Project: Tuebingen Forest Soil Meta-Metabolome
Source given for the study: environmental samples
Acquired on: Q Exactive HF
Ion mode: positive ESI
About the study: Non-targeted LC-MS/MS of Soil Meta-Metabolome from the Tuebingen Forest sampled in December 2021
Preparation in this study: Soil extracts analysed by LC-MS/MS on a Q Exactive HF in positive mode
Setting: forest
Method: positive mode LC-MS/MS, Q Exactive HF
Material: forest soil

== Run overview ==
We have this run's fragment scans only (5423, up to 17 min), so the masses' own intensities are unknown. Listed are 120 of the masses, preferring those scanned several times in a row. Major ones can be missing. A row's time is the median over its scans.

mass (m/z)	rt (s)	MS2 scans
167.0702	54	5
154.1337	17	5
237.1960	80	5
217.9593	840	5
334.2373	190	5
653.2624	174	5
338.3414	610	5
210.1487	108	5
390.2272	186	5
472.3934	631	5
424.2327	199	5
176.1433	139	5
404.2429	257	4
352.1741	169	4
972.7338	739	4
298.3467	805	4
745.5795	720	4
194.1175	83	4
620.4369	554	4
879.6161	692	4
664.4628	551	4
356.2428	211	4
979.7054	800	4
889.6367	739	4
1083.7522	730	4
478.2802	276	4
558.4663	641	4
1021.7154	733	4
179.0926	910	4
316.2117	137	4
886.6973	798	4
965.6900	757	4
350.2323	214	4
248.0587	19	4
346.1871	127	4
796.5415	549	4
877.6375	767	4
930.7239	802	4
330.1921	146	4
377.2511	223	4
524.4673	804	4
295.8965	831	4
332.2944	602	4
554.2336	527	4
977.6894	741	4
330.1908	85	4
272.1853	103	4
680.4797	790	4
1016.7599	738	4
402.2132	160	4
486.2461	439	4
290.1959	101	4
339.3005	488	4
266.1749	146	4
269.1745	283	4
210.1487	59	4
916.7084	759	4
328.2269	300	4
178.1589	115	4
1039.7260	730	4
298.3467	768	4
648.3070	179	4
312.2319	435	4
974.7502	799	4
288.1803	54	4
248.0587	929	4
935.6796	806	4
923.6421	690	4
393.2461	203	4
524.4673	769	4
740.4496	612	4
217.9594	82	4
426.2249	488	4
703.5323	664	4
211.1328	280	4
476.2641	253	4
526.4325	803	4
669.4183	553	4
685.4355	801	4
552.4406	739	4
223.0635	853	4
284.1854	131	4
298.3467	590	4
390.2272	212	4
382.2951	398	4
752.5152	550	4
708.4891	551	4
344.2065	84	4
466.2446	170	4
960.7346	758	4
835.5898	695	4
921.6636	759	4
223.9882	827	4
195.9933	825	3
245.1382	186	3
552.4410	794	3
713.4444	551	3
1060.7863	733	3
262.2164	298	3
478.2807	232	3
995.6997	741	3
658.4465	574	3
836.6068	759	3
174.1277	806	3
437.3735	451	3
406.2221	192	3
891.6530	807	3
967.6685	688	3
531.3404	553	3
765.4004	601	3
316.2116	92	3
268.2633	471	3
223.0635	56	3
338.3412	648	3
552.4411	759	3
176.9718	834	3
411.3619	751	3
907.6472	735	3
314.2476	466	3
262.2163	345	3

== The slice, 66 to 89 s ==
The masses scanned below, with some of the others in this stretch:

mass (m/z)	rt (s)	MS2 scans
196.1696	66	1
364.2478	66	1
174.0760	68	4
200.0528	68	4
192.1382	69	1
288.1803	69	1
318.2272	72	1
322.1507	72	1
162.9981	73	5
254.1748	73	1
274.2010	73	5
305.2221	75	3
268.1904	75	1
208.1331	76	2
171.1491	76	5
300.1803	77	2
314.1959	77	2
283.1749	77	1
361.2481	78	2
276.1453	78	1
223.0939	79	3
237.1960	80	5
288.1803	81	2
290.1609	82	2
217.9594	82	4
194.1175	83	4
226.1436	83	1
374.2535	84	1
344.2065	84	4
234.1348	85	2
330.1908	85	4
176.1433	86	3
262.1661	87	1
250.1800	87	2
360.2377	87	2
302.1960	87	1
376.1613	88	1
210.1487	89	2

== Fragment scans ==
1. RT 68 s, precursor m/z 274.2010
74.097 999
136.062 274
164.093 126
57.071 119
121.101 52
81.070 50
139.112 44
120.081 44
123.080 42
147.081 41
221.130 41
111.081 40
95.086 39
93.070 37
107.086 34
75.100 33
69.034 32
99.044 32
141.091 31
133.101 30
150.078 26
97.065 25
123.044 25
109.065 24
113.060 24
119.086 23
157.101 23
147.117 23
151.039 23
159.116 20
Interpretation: Composition C14H28NO4+; not identified further. Estimated probability 0.95.
Annotated peaks:
  57.071: C4H9+
  81.070: C6H9+ loss of C8H19NO4
  111.081: C7H11O+ loss of C7H17NO3
  123.080: C8H11O+
  139.112: C9H15O+ loss of C5H13NO3
  147.081: C10H11O+

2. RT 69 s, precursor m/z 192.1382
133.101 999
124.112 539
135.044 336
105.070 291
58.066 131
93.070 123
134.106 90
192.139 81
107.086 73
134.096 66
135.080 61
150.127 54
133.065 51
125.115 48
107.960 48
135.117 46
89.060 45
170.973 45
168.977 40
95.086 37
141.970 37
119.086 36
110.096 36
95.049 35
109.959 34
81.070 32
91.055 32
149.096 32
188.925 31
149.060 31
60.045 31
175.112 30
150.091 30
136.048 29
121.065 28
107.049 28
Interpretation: Composition C12H18NO+; not identified further. Estimated probability 0.97.
Annotated peaks:
  58.066: C3H8N+ loss of C9H10O
  93.070: C7H9+ loss of C5H9NO
  105.070: C8H9+ loss of C4H9NO
  107.086: C8H11+ loss of C4H7NO
  124.112: C8H14N+ loss of C4H4O
  133.065: C9H9O+ loss of C3H9N
  134.096: C9H12N+ loss of C3H6O
  135.080: C9H11O+ loss of C3H7N
  150.127: C10H16N+ loss of C2H2O
  192.139: precursor

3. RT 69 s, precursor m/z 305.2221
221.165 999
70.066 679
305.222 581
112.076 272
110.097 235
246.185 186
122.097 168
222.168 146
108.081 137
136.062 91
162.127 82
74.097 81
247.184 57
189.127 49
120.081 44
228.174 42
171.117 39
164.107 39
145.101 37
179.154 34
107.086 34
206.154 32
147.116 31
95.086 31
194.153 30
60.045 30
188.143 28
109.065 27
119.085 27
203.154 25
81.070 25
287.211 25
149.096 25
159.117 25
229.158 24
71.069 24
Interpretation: Tentative composition C18H29N2O2+. Estimated probability 0.77.
Annotated peaks:
  70.066: C4H8N+
  74.097: C4H12N+
  108.081: C7H10N+ loss of C11H19NO2
  110.097: C7H12N+ loss of C11H17NO2
  112.076: C6H10NO+ loss of C12H19NO
  120.081: C8H10N+ loss of C10H19NO2
  122.097: C8H12N+ loss of C10H17NO2
  162.127: C11H16N+ loss of C7H13NO2
  189.127: C13H17O+ loss of C5H12N2O
  221.165: C13H21N2O+ loss of C5H8O
  228.174: C16H22N+ loss of C2H7NO2
  246.185: C16H24NO+ loss of C2H5NO
  305.222: precursor

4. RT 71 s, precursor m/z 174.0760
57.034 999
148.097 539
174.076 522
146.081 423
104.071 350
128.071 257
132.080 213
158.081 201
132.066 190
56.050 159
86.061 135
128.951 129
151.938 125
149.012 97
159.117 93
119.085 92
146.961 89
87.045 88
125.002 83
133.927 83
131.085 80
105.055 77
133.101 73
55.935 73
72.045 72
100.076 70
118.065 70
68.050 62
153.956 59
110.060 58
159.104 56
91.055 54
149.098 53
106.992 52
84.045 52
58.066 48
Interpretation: Composition C7H12NO4+; not identified further. Estimated probability 0.98.
Annotated peaks:
  56.050: C3H6N+ loss of C4H6O4
  57.034: C3H5O+ loss of C4H7NO3
  58.066: C3H8N+ loss of C4H4O4
  68.050: C4H6N+ loss of C3H6O4
  72.045: C3H6NO+ loss of C4H6O3
  84.045: C4H6NO+ loss of C3H6O3
  86.061: C4H8NO+ loss of C3H4O3
  87.045: C4H7O2+ loss of C3H5NO2
  100.076: C5H10NO+ loss of C2H2O3
  104.071: C4H10NO2+ loss of C3H2O2
  105.055: C4H9O3+ loss of C3H3NO
  110.060: C6H8NO+ loss of CH2O2 + H2O
  128.071: C6H10NO2+ loss of CH2O2
  132.066: C5H10NO3+ loss of C2H2O
  146.081: C6H12NO3+ loss of CO
  174.076: precursor

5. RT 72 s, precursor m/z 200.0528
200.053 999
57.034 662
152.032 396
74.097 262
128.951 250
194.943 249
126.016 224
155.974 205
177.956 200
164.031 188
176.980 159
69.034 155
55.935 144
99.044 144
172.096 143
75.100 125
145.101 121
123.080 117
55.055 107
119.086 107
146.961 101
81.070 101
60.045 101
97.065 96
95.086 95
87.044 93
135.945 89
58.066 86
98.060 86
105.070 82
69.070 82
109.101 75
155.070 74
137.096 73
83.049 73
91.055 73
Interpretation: Mass differences fit 2 H2O to 164.031. Low-mass fragments fit 99.044 C5H7O2+, 98.060 C5H8NO+, 87.044 C4H7O2+, 69.034 C4H5O+.

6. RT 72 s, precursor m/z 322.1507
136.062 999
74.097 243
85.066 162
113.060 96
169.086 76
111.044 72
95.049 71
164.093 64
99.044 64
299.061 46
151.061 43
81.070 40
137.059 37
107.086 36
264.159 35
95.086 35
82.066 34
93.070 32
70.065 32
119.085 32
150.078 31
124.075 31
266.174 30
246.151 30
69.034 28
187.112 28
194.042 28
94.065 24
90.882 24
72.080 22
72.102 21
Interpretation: Low-mass fragments fit 164.093 C7H10N5+, 113.060 C6H9O2+, 111.044 C6H7O2+, 99.044 C5H7O2+, 95.049 C6H7O+, 74.097 C4H12N+. Formula candidates: C14H20N5O4+ 0.48.

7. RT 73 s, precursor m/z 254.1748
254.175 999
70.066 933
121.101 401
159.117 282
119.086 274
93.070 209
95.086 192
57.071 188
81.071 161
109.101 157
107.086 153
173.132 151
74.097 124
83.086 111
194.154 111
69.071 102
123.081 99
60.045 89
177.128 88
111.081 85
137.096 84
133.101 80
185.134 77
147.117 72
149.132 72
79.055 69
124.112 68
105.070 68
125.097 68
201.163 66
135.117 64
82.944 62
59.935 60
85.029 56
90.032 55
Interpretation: Composition C14H24NO3+; not identified further. Estimated probability 1.00.
Annotated peaks:
  57.071: C4H9+ loss of C10H15NO3
  69.071: C5H9+ loss of C9H15NO3
  79.055: C6H7+ loss of C8H17NO3
  81.071: C6H9+ loss of C8H15NO3
  83.086: C6H11+ loss of C8H13NO3
  85.029: C4H5O2+ loss of C10H19NO
  93.070: C7H9+ loss of C7H15NO3
  95.086: C7H11+ loss of C7H13NO3
  105.070: C8H9+ loss of C6H15NO3
  107.086: C8H11+ loss of C6H13NO3
  109.101: C8H13+ loss of C6H11NO3
  111.081: C7H11O+ loss of C7H13NO2
  119.086: C9H11+ loss of C5H13NO3
  123.081: C8H11O+ loss of C6H13NO2
  125.097: C8H13O+ loss of C6H11NO2
  137.096: C9H13O+ loss of C5H11NO2
  149.132: C11H17+ loss of C3H7NO3
  177.128: C12H17O+ loss of C2H7NO2
  194.154: C12H20NO+ loss of C2H4O2
  254.175: precursor

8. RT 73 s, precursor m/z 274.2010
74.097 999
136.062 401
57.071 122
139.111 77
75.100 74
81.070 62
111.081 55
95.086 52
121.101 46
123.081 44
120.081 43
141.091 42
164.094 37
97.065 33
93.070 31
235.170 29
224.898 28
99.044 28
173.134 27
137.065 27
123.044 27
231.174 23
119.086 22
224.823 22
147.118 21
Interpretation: Composition C14H28NO4+; not identified further. Estimated probability 0.95.
Annotated peaks:
  57.071: C4H9+
  81.070: C6H9+ loss of C8H19NO4
  95.086: C7H11+ loss of C7H17NO4
  111.081: C7H11O+ loss of C7H17NO3
  123.081: C8H11O+
  139.111: C9H15O+ loss of C5H13NO3
  141.091: C8H13O2+ loss of C6H15NO2

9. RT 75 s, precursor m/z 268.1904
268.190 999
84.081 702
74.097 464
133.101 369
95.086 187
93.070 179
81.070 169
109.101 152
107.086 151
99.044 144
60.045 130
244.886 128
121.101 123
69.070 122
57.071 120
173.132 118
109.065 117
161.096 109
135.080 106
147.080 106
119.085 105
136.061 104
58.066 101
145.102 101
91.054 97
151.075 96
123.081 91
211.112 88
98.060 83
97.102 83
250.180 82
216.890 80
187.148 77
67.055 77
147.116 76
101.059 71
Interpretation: Composition C15H26NO3+; not identified further. Estimated probability 1.00.
Annotated peaks:
  57.071: C4H9+
  67.055: C5H7+
  69.070: C5H9+ loss of C10H17NO3
  81.070: C6H9+ loss of C9H17NO3
  91.054: C7H7+ loss of C8H19NO3
  93.070: C7H9+ loss of C8H17NO3
  95.086: C7H11+ loss of C8H15NO3
  97.102: C7H13+ loss of C8H13NO3
  99.044: C5H7O2+ loss of C10H19NO
  101.059: C5H9O2+ loss of C10H17NO
  107.086: C8H11+ loss of C7H15NO3
  109.065: C7H9O+ loss of C8H17NO2
  109.101: C8H13+ loss of C7H13NO3
  119.085: C9H11+ loss of C6H15NO3
  123.081: C8H11O+ loss of C7H15NO2
  135.080: C9H11O+ loss of C6H15NO2
  147.080: C10H11O+
  151.075: C9H11O2+ loss of C6H15NO
  187.148: C14H19+
  250.180: C15H24NO2+ loss of H2O
  268.190: precursor

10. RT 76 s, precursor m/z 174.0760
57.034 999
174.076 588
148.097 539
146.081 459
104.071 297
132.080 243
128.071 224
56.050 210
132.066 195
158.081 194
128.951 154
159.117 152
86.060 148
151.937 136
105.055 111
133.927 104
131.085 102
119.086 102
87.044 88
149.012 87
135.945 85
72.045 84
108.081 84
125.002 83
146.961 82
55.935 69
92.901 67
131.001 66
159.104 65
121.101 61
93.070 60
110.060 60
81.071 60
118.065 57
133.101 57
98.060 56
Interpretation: Composition C7H12NO4+; not identified further. Estimated probability 0.98.
Annotated peaks:
  56.050: C3H6N+ loss of C4H6O4
  57.034: C3H5O+ loss of C4H7NO3
  72.045: C3H6NO+ loss of C4H6O3
  81.071: C6H9+ loss of CH3NO4
  86.060: C4H8NO+ loss of C3H4O3
  87.044: C4H7O2+ loss of C3H5NO2
  98.060: C5H8NO+ loss of C2H4O3
  104.071: C4H10NO2+ loss of C3H2O2
  105.055: C4H9O3+ loss of C3H3NO
  110.060: C6H8NO+ loss of CH2O2 + H2O
  128.071: C6H10NO2+ loss of CH2O2
  132.066: C5H10NO3+ loss of C2H2O
  146.081: C6H12NO3+ loss of CO
  174.076: precursor

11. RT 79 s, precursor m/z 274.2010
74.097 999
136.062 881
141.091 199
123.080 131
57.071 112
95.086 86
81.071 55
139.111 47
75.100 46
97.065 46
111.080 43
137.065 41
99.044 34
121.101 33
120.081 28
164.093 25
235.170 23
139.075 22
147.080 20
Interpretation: Composition C14H28NO4+; not identified further. Estimated probability 0.95.
Annotated peaks:
  57.071: C4H9+
  81.071: C6H9+ loss of C8H19NO4
  95.086: C7H11+ loss of C7H17NO4
  97.065: C6H9O+ loss of C8H19NO3
  111.080: C7H11O+ loss of C7H17NO3
  123.080: C8H11O+
  139.111: C9H15O+ loss of C5H13NO3
  141.091: C8H13O2+ loss of C6H15NO2

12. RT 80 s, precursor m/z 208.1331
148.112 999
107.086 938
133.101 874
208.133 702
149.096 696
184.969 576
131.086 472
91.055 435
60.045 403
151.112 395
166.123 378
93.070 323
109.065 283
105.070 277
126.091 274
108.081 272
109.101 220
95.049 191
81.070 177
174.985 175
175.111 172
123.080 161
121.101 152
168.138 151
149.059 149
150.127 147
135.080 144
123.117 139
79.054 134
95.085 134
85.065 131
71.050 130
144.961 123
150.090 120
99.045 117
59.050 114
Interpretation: Tentative composition C12H18NO2+. Estimated probability 0.78.
Annotated peaks:
  59.050: C3H7O+ loss of C9H11NO
  60.045: C2H6NO+ loss of C10H12O
  71.050: C4H7O+ loss of C8H11NO
  79.054: C6H7+ loss of C6H11NO2
  81.070: C6H9+ loss of C6H9NO2
  85.065: C5H9O+ loss of C7H9NO
  91.055: C7H7+ loss of C5H11NO2
  93.070: C7H9+ loss of C5H9NO2
  95.049: C6H7O+ loss of C6H11NO
  95.085: C7H11+ loss of C5H7NO2
  99.045: C5H7O2+ loss of C7H11N
  105.070: C8H9+ loss of C4H9NO2
  107.086: C8H11+ loss of C4H7NO2
  108.081: C7H10N+ loss of C5H8O2
  109.065: C7H9O+ loss of C5H9NO
  109.101: C8H13+ loss of C4H5NO2
  123.080: C8H11O+ loss of C4H7NO
  126.091: C7H12NO+ loss of C5H6O
  135.080: C9H11O+ loss of C3H7NO
  148.112: C10H14N+ loss of C2H4O2
  149.059: C9H9O2+ loss of C3H9N
  149.096: C10H13O+ loss of C2H5NO
  150.127: C10H16N+ loss of C2H2O2
  151.112: C10H15O+ loss of C2H3NO
  166.123: C10H16NO+ loss of C2H2O
  208.133: precursor

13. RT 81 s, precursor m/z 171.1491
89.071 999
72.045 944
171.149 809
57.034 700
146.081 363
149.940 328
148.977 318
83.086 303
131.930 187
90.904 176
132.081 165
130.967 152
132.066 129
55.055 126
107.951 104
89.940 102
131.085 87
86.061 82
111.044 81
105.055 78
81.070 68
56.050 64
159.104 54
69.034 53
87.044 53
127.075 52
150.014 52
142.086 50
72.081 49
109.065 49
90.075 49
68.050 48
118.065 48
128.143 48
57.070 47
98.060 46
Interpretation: Ion C9H19N2O+, likely [M+H]+ of C9H18N2O; structure open. Estimated probability 0.81.
Annotated peaks:
  55.055: C4H7+ loss of C5H12N2O
  56.050: C3H6N+ loss of C6H13NO
  57.034: C3H5O+ loss of C6H14N2
  57.070: C4H9+ loss of C5H10N2O
  68.050: C4H6N+ loss of C5H13NO
  69.034: C4H5O+ loss of C5H14N2
  72.045: C3H6NO+ loss of C6H13N
  72.081: C4H10N+ loss of C5H9NO
  81.070: C6H9+ loss of C3H10N2O
  83.086: C6H11+ loss of C3H8N2O
  86.061: C4H8NO+ loss of C5H11N
  89.071: C3H9N2O+ loss of C6H10
  98.060: C5H8NO+ loss of C4H11N
  128.143: C8H18N+ loss of HNCO
  171.149: precursor

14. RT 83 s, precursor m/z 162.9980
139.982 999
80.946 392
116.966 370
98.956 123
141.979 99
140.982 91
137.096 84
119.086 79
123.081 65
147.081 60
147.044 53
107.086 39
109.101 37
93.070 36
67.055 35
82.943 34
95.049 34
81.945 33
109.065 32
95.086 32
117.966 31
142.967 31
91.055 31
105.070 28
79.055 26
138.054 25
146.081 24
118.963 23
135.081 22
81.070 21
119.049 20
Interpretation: Likely inorganic or metal-containing ion. Estimated probability 0.80.

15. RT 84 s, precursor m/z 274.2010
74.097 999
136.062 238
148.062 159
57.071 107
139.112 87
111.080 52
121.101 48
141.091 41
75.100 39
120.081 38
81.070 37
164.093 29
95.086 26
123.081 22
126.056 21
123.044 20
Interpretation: Composition C14H28NO4+; not identified further. Estimated probability 0.95.
Annotated peaks:
  57.071: C4H9+
  111.080: C7H11O+ loss of C7H17NO3
  139.112: C9H15O+ loss of C5H13NO3
  141.091: C8H13O2+ loss of C6H15NO2

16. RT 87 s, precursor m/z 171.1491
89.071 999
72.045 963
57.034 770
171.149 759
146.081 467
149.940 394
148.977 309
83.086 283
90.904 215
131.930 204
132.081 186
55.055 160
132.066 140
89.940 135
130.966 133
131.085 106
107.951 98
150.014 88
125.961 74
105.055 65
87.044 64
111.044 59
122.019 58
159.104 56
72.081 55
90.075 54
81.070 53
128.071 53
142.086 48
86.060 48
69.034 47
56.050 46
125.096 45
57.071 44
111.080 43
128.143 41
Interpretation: Ion C9H19N2O+, likely [M+H]+ of C9H18N2O; structure open. Estimated probability 0.81.
Annotated peaks:
  55.055: C4H7+ loss of C5H12N2O
  56.050: C3H6N+ loss of C6H13NO
  57.034: C3H5O+ loss of C6H14N2
  57.071: C4H9+ loss of C5H10N2O
  69.034: C4H5O+ loss of C5H14N2
  72.045: C3H6NO+ loss of C6H13N
  72.081: C4H10N+ loss of C5H9NO
  81.070: C6H9+ loss of C3H10N2O
  83.086: C6H11+ loss of C3H8N2O
  86.060: C4H8NO+ loss of C5H11N
  89.071: C3H9N2O+ loss of C6H10
  111.080: C7H11O+ loss of C2H8N2
  125.096: C8H13O+ loss of CH6N2
  128.143: C8H18N+ loss of HNCO
  171.149: precursor

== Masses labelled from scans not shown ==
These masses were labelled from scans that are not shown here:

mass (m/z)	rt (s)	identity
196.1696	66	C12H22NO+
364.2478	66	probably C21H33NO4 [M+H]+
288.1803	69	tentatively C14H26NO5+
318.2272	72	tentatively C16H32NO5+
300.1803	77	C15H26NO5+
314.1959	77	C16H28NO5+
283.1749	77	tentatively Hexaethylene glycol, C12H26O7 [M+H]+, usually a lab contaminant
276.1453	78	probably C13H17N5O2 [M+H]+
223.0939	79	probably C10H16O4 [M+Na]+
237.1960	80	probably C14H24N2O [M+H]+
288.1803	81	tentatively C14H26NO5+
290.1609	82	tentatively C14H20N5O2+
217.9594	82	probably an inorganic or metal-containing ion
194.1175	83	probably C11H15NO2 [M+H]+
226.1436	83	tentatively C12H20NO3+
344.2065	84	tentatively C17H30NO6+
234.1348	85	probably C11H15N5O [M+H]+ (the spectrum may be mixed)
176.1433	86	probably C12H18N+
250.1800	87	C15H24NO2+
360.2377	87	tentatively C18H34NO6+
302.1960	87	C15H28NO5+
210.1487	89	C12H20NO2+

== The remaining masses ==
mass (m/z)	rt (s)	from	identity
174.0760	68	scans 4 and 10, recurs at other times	C7H12NO4+ (perhaps background, or a peak's tail)
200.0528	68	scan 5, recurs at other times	unknown (perhaps background, or a peak's tail)
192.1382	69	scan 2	C12H18NO+
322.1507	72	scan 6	unknown
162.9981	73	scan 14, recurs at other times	probably an inorganic or metal-containing ion (perhaps background, or a peak's tail)
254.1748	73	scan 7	C14H24NO3+
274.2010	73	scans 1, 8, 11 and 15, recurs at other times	C14H28NO4+ (perhaps background, or a peak's tail)
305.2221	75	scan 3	tentatively C18H29N2O2+
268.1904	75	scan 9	C15H26NO3+
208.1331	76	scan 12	tentatively C12H18NO2+
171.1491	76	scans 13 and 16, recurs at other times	probably C9H18N2O [M+H]+ (perhaps background, or a peak's tail)
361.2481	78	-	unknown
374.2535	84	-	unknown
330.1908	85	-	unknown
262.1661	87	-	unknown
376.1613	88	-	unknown